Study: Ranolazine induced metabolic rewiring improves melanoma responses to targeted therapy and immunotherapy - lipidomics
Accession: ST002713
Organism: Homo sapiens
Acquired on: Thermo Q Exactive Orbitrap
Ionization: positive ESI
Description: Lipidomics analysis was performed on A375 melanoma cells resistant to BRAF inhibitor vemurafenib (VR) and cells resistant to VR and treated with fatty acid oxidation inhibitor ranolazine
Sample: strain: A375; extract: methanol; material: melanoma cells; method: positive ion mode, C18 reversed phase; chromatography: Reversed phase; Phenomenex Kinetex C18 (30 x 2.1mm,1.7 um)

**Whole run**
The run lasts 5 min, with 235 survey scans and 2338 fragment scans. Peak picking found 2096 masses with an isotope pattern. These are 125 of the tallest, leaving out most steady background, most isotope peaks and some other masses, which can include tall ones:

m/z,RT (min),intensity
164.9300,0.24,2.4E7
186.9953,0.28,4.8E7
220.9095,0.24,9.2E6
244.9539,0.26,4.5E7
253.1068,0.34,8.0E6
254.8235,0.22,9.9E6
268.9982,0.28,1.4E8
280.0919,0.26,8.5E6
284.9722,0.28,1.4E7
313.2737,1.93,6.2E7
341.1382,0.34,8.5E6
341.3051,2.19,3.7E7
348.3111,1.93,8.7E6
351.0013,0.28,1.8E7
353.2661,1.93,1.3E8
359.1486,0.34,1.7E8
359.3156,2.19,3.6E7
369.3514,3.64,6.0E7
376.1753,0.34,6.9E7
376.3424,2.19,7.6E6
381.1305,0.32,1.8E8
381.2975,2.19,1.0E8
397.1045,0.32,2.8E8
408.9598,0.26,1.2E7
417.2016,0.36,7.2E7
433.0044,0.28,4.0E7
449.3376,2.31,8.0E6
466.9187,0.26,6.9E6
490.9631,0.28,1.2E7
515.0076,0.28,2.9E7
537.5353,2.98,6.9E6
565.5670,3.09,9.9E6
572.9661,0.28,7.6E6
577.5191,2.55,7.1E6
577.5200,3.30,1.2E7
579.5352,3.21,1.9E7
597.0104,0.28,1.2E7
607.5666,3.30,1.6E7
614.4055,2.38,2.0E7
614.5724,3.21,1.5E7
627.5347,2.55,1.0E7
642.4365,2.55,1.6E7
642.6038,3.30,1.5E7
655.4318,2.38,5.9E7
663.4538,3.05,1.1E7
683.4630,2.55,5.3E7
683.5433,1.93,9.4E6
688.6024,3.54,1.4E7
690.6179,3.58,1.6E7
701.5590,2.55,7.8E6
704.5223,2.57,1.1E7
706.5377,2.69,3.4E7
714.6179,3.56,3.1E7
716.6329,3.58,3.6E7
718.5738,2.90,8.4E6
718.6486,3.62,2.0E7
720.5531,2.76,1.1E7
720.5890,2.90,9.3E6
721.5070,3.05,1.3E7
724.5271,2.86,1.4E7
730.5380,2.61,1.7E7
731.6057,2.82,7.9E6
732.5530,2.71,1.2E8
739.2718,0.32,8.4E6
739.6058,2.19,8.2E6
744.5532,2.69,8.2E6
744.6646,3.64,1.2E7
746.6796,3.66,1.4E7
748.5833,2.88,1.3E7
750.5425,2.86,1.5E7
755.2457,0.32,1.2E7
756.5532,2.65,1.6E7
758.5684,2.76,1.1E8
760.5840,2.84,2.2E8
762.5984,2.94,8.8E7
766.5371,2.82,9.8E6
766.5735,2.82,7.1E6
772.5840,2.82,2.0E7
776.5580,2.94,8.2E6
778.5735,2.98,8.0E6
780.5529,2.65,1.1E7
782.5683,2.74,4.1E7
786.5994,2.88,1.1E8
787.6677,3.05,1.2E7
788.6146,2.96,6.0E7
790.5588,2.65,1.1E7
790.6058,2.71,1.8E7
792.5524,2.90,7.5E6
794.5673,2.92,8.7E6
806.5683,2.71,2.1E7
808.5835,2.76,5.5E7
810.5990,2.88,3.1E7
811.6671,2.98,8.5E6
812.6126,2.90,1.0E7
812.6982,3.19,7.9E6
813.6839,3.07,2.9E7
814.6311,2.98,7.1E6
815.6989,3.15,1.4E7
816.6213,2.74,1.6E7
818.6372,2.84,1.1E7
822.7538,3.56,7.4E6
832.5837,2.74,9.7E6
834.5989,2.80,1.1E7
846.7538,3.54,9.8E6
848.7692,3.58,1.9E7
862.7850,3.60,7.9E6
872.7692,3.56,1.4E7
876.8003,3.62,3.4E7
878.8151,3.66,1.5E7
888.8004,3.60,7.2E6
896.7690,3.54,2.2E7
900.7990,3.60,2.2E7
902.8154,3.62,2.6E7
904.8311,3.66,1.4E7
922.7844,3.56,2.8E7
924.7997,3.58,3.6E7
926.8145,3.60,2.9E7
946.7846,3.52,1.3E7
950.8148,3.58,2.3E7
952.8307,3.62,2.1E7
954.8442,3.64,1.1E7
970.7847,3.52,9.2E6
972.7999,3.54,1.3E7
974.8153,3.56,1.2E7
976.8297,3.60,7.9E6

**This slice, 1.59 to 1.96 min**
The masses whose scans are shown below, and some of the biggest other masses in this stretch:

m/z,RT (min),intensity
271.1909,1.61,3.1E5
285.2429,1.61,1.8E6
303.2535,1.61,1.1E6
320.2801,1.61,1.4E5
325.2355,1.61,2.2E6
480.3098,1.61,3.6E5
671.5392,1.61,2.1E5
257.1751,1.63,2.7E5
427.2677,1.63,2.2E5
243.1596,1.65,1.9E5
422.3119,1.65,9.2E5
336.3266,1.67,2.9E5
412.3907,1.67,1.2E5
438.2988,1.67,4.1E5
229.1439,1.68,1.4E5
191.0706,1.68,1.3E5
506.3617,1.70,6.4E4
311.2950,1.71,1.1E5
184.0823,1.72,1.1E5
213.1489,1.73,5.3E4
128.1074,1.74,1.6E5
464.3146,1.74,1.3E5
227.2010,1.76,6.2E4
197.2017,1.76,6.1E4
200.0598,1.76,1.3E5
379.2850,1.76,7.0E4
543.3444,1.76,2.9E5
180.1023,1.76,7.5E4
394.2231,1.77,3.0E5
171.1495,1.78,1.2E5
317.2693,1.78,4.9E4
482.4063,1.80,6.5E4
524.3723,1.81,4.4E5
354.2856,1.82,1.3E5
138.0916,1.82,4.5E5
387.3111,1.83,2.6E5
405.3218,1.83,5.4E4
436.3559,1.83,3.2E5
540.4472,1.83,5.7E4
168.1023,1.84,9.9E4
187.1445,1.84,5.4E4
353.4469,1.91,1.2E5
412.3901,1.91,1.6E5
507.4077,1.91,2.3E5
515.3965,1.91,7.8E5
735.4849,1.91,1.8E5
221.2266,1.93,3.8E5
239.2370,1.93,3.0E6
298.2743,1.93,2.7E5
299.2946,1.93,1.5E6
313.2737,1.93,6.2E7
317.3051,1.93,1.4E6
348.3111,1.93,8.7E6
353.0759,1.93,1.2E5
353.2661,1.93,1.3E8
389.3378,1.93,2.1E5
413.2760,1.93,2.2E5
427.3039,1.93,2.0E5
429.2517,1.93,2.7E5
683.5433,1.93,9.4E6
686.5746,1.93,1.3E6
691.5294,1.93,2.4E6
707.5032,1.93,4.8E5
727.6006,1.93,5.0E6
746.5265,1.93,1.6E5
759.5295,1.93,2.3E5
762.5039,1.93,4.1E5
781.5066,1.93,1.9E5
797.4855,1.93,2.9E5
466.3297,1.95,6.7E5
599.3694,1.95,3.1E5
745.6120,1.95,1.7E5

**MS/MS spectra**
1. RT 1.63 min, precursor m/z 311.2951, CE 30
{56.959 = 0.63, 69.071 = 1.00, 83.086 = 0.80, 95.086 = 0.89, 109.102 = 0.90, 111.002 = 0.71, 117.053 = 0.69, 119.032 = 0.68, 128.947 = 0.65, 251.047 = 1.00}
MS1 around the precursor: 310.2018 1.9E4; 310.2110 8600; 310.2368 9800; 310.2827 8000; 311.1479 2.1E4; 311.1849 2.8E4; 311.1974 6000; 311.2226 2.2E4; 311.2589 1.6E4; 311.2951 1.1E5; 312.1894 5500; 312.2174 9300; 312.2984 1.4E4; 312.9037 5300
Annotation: Ion formula probably C20H39O2+. Much of the strong signal is not assigned to this ion. The spectrum may be mixed.

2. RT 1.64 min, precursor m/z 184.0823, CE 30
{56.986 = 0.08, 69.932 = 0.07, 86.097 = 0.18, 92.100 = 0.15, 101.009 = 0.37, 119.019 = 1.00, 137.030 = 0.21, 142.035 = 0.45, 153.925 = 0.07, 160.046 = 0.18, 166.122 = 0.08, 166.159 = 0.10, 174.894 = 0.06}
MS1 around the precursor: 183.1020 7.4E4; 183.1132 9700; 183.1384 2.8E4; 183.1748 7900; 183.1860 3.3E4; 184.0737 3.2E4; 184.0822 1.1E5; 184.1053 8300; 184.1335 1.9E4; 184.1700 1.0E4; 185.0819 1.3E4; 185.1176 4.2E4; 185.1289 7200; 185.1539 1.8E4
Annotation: Likely magnesium adduct ion: MgC7H14NO3+.

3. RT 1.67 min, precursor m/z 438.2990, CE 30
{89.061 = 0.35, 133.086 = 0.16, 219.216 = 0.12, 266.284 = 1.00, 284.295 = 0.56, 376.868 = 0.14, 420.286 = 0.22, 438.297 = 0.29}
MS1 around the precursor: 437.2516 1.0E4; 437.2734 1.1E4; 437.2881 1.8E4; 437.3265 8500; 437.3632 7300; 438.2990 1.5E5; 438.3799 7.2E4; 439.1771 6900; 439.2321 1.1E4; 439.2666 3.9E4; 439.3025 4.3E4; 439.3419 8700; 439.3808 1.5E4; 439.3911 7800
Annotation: Ion formula C21H45NO6P+; adduct and structure open. This scan alone may not settle the call.

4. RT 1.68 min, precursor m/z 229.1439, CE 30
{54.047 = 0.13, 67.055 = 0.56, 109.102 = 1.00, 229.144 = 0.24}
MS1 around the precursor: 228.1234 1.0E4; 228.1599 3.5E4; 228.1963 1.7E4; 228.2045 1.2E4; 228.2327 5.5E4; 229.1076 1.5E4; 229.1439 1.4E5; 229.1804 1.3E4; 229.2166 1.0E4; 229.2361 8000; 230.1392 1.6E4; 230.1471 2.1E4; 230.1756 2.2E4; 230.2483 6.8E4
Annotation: Ion formula probably C12H21O4+.
Peaks:
229.144 precursor
109.102 C8H13+
67.055 C5H7+

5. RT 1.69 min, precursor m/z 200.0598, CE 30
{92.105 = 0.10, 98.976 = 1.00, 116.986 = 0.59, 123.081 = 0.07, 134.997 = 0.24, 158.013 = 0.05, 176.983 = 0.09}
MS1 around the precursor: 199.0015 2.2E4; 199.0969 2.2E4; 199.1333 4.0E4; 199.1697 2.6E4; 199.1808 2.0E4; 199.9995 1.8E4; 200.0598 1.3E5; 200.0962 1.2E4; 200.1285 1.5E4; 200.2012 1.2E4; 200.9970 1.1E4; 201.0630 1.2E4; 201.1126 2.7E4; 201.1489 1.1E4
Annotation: Likely calcium adduct ion: CaC7H14NO3+.

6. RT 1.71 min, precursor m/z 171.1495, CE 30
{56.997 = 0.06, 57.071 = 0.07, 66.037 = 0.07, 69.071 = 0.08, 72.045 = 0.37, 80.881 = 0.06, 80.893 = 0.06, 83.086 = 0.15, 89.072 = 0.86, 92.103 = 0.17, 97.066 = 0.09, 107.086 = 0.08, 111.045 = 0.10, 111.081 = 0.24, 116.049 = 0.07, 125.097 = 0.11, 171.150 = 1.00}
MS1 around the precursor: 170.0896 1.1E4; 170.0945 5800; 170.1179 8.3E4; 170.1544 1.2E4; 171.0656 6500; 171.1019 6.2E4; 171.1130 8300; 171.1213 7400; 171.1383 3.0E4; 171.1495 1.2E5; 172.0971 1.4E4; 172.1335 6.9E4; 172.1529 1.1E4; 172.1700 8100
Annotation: [M+H]+ of C9H18N2O; best candidate, uncertain: 3-Cyclohexyl-1,1-dimethylurea, CN(C)C(=O)NC1CCCCC1.
Peaks:
171.150 precursor
125.097 C8H13O+ (CH6N2 lost)
111.081 C7H11O+ (C2H8N2 lost)
107.086 C8H11+
97.066 C6H9O+ (C3H10N2 lost)
89.072 C3H9N2O+ (C6H10 lost)
83.086 C6H11+ (C3H8N2O lost)
72.045 C3H6NO+ (C6H13N lost)
69.071 C5H9+
57.071 C4H9+
Structure candidates for C9H18N2O [M+H]+, most likely first:
0.60 3-Cyclohexyl-1,1-dimethylurea, CN(C)C(=O)NC1CCCCC1
0.40 something else

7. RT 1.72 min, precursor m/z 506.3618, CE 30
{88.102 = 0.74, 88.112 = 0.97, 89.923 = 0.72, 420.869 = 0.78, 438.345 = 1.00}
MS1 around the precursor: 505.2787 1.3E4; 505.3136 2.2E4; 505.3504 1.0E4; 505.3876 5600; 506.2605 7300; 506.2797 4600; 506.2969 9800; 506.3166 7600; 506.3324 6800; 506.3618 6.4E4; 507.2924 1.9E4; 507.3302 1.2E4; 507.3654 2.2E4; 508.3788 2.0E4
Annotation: Ion formula probably C26H53NO6P+. This scan alone may not settle the call. Much of the strong signal is not assigned to this ion.

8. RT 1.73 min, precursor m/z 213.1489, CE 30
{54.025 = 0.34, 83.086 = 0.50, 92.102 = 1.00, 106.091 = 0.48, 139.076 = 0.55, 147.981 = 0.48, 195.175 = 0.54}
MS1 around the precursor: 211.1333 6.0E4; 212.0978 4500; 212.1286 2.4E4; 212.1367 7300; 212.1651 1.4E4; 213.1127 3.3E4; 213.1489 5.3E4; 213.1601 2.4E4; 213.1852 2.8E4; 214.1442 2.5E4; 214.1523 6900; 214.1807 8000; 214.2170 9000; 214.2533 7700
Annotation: Ion formula probably C12H21O3+. This scan alone may not settle the call. Much of the strong signal is not assigned to this ion. The spectrum may be mixed.

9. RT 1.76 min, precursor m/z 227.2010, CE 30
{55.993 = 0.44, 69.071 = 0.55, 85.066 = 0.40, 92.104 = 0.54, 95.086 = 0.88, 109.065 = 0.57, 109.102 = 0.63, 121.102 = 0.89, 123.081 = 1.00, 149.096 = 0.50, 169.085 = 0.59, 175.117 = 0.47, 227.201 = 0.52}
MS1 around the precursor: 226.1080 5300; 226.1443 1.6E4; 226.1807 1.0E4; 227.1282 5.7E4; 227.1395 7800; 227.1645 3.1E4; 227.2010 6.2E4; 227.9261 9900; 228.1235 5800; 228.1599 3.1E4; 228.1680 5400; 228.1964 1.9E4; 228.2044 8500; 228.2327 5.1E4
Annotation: Ion formula probably C14H27O2+. The spectrum may be mixed.
Peaks:
227.201 precursor
123.081 C8H11O+
121.102 C9H13+
109.102 C8H13+
109.065 C7H9O+
95.086 C7H11+
85.066 C5H9O+
69.071 C5H9+
Structure candidates, most likely first:
0.16 9E-Dodecenyl acetate, CCC=CCCCCCCCCOC(C)=O as [M+H]+
0.09 7E-Dodecenyl acetate, CCCCC=CCCCCCCOC(C)=O as [M+H]+
0.06 hydroxytetradecanoate, CCCCCCCCCCCC(O)CC(=O)O as [M+H-H2O]+
0.69 something else

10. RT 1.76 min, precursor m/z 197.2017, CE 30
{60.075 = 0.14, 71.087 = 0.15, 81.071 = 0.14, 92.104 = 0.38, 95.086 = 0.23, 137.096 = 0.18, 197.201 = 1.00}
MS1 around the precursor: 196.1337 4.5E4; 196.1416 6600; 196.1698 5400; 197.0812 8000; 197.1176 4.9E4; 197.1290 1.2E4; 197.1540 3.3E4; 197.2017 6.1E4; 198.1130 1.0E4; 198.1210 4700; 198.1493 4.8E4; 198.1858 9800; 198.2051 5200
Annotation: Ion formula probably C12H25N2+. This scan alone may not settle the call. The spectrum may be mixed.

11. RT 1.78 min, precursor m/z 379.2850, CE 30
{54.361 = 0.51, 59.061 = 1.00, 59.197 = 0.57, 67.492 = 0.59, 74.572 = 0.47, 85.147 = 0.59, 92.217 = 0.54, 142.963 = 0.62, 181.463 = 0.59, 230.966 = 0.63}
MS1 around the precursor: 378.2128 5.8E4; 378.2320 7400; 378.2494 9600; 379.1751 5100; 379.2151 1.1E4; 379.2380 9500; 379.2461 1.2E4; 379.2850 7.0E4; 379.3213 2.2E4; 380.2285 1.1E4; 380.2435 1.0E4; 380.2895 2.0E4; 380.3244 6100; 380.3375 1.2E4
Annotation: Ion formula probably C23H39O4+. This scan alone may not settle the call. Much of the strong signal is not assigned to this ion.

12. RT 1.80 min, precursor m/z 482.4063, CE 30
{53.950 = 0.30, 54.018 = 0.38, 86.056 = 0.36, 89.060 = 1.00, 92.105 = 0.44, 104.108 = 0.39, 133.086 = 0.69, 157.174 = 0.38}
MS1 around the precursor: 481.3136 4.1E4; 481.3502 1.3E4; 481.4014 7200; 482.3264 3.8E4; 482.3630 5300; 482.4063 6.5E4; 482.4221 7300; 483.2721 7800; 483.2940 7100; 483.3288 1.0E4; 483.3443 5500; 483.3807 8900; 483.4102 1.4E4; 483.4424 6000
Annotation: Ion formula probably C25H56NO7+. Likely class: Organooxygen compounds. This scan alone may not settle the call. The spectrum may be mixed.

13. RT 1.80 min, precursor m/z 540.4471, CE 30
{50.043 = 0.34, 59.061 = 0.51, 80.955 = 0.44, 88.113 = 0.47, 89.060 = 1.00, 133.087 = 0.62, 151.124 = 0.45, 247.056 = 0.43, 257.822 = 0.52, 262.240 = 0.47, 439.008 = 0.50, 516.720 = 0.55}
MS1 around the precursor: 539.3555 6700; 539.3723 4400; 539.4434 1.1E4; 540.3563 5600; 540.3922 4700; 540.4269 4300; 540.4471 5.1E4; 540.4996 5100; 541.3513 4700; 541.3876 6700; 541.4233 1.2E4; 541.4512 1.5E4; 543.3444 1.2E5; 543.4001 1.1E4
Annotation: Ion formula probably C28H62NO8+. Much of the strong signal is not assigned to this ion.

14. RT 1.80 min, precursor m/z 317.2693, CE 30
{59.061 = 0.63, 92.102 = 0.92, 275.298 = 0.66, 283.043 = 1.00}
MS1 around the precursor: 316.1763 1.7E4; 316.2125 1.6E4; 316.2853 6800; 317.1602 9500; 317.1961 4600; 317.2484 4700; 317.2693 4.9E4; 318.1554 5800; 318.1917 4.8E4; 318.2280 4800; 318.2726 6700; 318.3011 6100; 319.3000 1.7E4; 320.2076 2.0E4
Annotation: Ion formula probably C18H37O4+. Another ion of the same compound would help confirm this. Much of the strong signal is not assigned to this ion.

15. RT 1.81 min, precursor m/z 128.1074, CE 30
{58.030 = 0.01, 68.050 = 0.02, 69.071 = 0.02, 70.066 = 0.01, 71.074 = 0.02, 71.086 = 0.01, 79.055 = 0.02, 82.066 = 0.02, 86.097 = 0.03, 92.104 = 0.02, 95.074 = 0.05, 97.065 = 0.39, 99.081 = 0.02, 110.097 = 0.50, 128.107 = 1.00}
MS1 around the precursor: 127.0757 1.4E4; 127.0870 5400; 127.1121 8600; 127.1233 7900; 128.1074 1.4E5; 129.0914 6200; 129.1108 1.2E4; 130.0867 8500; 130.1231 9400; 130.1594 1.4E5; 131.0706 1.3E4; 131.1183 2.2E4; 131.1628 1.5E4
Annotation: Likely formula C7H13NO ([M+H]+, ion C7H14NO+).
Peaks:
128.107 precursor
110.097 C7H12N+ (H2O lost)
97.065 C6H9O+ (CH5N lost)
86.097 C5H12N+ (C2H2O lost)
79.055 C6H7+
69.071 C5H9+ (C2H5NO lost)
68.050 C4H6N+ (C3H8O lost)
Structure candidates for C7H13NO [M+H]+, most likely first:
0.21 5-methyliminohexan-2-one, CN=C(C)CCC(C)=O
0.79 something else

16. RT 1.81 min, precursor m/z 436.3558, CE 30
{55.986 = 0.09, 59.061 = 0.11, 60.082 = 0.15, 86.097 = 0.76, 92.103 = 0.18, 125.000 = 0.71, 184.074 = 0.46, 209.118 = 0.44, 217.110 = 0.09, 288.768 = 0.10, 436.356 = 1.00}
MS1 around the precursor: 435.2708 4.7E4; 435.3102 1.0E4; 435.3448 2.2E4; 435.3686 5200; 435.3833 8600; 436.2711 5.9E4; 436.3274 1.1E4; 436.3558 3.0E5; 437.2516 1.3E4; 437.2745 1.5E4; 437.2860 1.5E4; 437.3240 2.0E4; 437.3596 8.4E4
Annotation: Tentatively 2-[hydroxy(octadecoxy)phosphoryl]oxyethyl-trimethylazanium, CCCCCCCCCCCCCCCCCCOP(=O)([O-])OCC[N+](C)(C)C or a related isomer (C23H50NO4P, [M+H]+). Likely class: Organonitrogen compounds.
Peaks:
436.356 precursor
184.074 C5H15NO4P+
125.000 C2H6O4P+
86.097 C5H12N+
60.082 C3H10N+

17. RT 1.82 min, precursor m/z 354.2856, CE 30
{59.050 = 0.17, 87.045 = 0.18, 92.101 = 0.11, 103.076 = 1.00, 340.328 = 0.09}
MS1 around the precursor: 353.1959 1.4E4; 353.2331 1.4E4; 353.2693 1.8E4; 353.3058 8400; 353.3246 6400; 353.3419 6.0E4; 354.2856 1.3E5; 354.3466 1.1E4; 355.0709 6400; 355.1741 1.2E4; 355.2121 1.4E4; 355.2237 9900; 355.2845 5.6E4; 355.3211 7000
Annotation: Ion formula probably C17H40NO6+. Likely class: Organooxygen compounds. This scan alone may not settle the call.
Peaks:
103.076 C5H11O2+
87.045 C4H7O2+
59.050 C3H7O+
Structure candidates for C17H36O6 [M+NH4]+, most likely first:
0.14 CCCCCCOCCOCCOCCOCCOCCOC
0.86 something else

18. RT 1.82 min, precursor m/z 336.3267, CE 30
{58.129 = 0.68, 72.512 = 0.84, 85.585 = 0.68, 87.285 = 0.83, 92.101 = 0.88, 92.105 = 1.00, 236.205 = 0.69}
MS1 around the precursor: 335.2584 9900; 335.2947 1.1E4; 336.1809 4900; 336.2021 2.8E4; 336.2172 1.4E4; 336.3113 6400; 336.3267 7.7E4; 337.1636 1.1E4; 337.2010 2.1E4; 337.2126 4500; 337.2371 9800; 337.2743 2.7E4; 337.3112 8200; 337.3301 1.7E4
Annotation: Ion formula probably C22H42NO+. This scan alone may not settle the call. Much of the strong signal is not assigned to this ion.

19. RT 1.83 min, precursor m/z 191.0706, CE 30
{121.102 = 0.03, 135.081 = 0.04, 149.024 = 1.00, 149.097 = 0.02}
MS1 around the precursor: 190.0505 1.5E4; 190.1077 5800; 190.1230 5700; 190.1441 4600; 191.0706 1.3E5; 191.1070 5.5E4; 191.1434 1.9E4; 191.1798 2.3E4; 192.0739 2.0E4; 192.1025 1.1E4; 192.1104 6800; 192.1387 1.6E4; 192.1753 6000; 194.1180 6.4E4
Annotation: Ion formula C11H11O3+; adduct and structure open.
Peaks:
149.024 C8H5O3+ (C3H6 lost)
135.081 C9H11O+ (C2O2 lost)
Structure candidates for C11H12O4 [M+H-H2O]+, most likely first:
0.24 2-propoxycarbonylbenzoic acid, CCCOC(=O)c1ccccc1C(=O)O
0.76 something else

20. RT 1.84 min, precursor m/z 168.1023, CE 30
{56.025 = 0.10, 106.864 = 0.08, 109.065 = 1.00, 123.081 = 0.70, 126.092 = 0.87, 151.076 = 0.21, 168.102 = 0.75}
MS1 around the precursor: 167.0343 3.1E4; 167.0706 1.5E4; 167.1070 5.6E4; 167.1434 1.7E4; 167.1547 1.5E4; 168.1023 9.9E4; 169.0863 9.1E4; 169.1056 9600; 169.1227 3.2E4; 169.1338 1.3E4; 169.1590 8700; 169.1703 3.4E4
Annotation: Likely formula C9H13NO2 ([M+H]+, ion C9H14NO2+).
Peaks:
168.102 precursor
151.076 C9H11O2+ (NH3 lost)
126.092 C7H12NO+ (C2H2O lost)
123.081 C8H11O+ (CH3NO lost)
109.065 C7H9O+ (C2H5NO lost)
Structure candidates, most likely first:
0.48 Azaspirodecanedione, O=C1CC2(CCCC2)CC(=O)N1 as [M+H]+
0.12 p-Tolyl acetate, CC(=O)Oc1ccc(C)cc1 as [M+NH4]+
0.04 o-Tolyl acetate, CC(=O)Oc1ccccc1C as [M+NH4]+
0.36 something else

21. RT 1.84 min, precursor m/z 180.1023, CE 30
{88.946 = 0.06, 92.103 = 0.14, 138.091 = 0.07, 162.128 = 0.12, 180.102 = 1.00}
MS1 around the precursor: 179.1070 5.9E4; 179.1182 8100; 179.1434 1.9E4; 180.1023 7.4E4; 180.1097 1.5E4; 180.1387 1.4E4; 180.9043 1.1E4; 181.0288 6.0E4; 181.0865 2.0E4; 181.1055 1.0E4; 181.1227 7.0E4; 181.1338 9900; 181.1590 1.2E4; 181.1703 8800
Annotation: Ion formula probably C10H14NO2+.

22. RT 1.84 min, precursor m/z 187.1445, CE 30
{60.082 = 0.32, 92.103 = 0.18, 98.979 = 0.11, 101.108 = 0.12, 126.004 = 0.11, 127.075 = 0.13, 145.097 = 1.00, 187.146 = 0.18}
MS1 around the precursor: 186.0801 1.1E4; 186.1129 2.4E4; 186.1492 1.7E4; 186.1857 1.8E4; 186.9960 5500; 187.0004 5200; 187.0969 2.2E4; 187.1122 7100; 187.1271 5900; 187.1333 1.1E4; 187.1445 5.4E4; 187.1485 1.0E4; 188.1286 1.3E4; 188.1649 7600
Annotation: Ion formula probably C9H19N2O2+. This scan alone may not settle the call. The spectrum may be mixed.
Peaks:
187.146 precursor
145.097 C6H13N2O2+ (C3H6 lost)
101.108 C5H13N2+ (C4H6O2 lost)
60.082 C3H10N+

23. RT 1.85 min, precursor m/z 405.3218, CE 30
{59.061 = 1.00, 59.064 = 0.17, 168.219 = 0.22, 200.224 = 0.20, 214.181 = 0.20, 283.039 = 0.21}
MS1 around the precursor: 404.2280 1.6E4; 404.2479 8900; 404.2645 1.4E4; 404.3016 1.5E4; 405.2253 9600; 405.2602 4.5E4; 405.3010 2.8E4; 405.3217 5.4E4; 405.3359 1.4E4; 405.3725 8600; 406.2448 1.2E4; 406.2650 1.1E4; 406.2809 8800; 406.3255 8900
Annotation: Low-mass fragments fit 59.061 C2H7N2+. Ranked ion formulas (unconfirmed): C23H41N4O2+, score 0.09. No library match. The spectrum may be mixed.

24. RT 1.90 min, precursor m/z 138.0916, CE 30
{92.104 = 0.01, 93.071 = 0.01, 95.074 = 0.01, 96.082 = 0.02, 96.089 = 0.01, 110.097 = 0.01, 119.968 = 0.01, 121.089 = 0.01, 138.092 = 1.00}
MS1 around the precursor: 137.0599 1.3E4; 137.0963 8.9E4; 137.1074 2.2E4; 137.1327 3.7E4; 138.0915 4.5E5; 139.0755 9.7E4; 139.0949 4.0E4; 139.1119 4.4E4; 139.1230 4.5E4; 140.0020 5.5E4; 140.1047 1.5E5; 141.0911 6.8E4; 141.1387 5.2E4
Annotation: Ion formula C8H12NO+; adduct and structure open.
Peaks:
138.092 precursor
121.089 C8H11N+•
110.097 C7H12N+ (CO lost)
96.082 C6H10N+ (C2H2O lost)
93.071 C7H9+ (CH3NO lost)

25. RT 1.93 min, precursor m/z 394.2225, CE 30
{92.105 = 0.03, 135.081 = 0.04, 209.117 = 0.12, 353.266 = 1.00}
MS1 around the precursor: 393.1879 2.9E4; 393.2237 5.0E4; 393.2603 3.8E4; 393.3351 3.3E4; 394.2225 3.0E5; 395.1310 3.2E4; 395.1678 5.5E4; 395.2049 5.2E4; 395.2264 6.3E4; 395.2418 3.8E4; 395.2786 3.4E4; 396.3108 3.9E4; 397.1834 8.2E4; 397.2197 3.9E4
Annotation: Ion formula C21H32NO6+; adduct and structure open. This scan alone may not settle the call. Much of the strong signal is not assigned to this ion.

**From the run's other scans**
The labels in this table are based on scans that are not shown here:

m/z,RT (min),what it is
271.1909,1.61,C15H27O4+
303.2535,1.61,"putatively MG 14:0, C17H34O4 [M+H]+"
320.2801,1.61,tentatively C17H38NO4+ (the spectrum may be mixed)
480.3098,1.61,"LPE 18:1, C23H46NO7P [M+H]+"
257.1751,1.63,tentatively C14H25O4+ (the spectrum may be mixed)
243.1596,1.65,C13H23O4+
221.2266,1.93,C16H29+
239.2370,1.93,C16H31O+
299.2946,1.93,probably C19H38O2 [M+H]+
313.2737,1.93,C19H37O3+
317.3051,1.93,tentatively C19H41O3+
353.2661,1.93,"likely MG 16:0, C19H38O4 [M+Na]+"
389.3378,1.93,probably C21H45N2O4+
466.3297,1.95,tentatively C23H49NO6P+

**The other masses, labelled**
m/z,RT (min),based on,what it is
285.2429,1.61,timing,probably [M+H-H2O]+ of the molecule that gives 303.2535 (putatively MG 14:0)
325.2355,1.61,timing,probably [M+Na]+ of the molecule that gives 303.2535 (putatively MG 14:0)
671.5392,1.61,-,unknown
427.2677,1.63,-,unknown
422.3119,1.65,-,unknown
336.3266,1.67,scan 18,tentatively C22H42NO+ (the spectrum may be mixed)
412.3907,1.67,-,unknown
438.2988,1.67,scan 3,probably C21H45NO6P+
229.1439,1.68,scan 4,tentatively C12H21O4+
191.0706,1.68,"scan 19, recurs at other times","C11H11O3+ (perhaps background, or a peak's tail)"
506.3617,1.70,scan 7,tentatively C26H53NO6P+ (the spectrum may be mixed)
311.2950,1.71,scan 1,tentatively C20H39O2+ (the spectrum may be mixed)
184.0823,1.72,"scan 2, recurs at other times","probably a magnesium adduct ion (perhaps background, or a peak's tail)"
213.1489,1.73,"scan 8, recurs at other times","tentatively C12H21O3+ (the spectrum may be mixed) (perhaps background, or a peak's tail)"
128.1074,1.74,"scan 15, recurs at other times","probably C7H13NO [M+H]+ (perhaps background, or a peak's tail)"
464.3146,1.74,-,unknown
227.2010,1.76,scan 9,tentatively C14H27O2+ (the spectrum may be mixed)
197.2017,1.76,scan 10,tentatively C12H25N2+ (the spectrum may be mixed)
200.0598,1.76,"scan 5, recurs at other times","probably a calcium adduct ion (perhaps background, or a peak's tail)"
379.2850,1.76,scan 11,tentatively C23H39O4+ (the spectrum may be mixed)
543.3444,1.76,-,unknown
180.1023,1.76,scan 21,tentatively C10H14NO2+
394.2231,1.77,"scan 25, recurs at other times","probably C21H32NO6+ (the spectrum may be mixed) (perhaps background, or a peak's tail)"
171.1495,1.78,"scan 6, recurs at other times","tentatively 3-Cyclohexyl-1,1-dimethylurea, C9H18N2O [M+H]+ (perhaps background, or a peak's tail)"
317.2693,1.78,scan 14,tentatively C18H37O4+ (the spectrum may be mixed)
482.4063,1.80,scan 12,tentatively C25H56NO7+ (the spectrum may be mixed)
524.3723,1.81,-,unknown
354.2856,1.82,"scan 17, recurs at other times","tentatively C17H40NO6+ (perhaps background, or a peak's tail)"
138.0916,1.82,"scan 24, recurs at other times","C8H12NO+ (perhaps background, or a peak's tail)"
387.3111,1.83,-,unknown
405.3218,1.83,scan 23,unknown
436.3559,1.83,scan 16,"tentatively 2-[hydroxy(octadecoxy)phosphoryl]oxyethyl-trimethylazanium or an isomer, C23H50NO4P [M+H]+, usually a lab contaminant"
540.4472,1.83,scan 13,tentatively C28H62NO8+ (the spectrum may be mixed)
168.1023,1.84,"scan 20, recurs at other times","probably C9H13NO2 [M+H]+ (perhaps background, or a peak's tail)"
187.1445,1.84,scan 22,tentatively C9H19N2O2+ (the spectrum may be mixed)
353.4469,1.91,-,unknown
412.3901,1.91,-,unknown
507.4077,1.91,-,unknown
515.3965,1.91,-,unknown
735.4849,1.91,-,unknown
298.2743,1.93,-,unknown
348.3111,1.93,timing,probably [M+NH4]+ of the molecule that gives 353.2661 (likely MG 16:0)
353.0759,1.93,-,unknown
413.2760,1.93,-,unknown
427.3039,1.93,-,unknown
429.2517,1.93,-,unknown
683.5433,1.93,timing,probably [2M+Na]+ of the molecule that gives 353.2661 (likely MG 16:0)
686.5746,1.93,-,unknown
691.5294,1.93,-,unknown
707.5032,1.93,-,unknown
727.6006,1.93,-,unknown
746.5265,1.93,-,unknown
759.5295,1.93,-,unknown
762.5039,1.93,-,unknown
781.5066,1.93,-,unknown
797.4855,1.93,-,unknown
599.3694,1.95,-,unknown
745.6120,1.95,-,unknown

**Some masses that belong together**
- At 1.61 min, 3 masses probably come from one molecule, putatively MG 14:0 (C17H34O4): 303.2535 [M+H]+, 325.2355 [M+Na]+ and 285.2429 [M+H-H2O]+.
- At 1.93 min, 3 masses probably come from one molecule, likely MG 16:0 (C19H38O4): 353.2661 [M+Na]+, 348.3111 [M+NH4]+ and 683.5433 [2M+Na]+.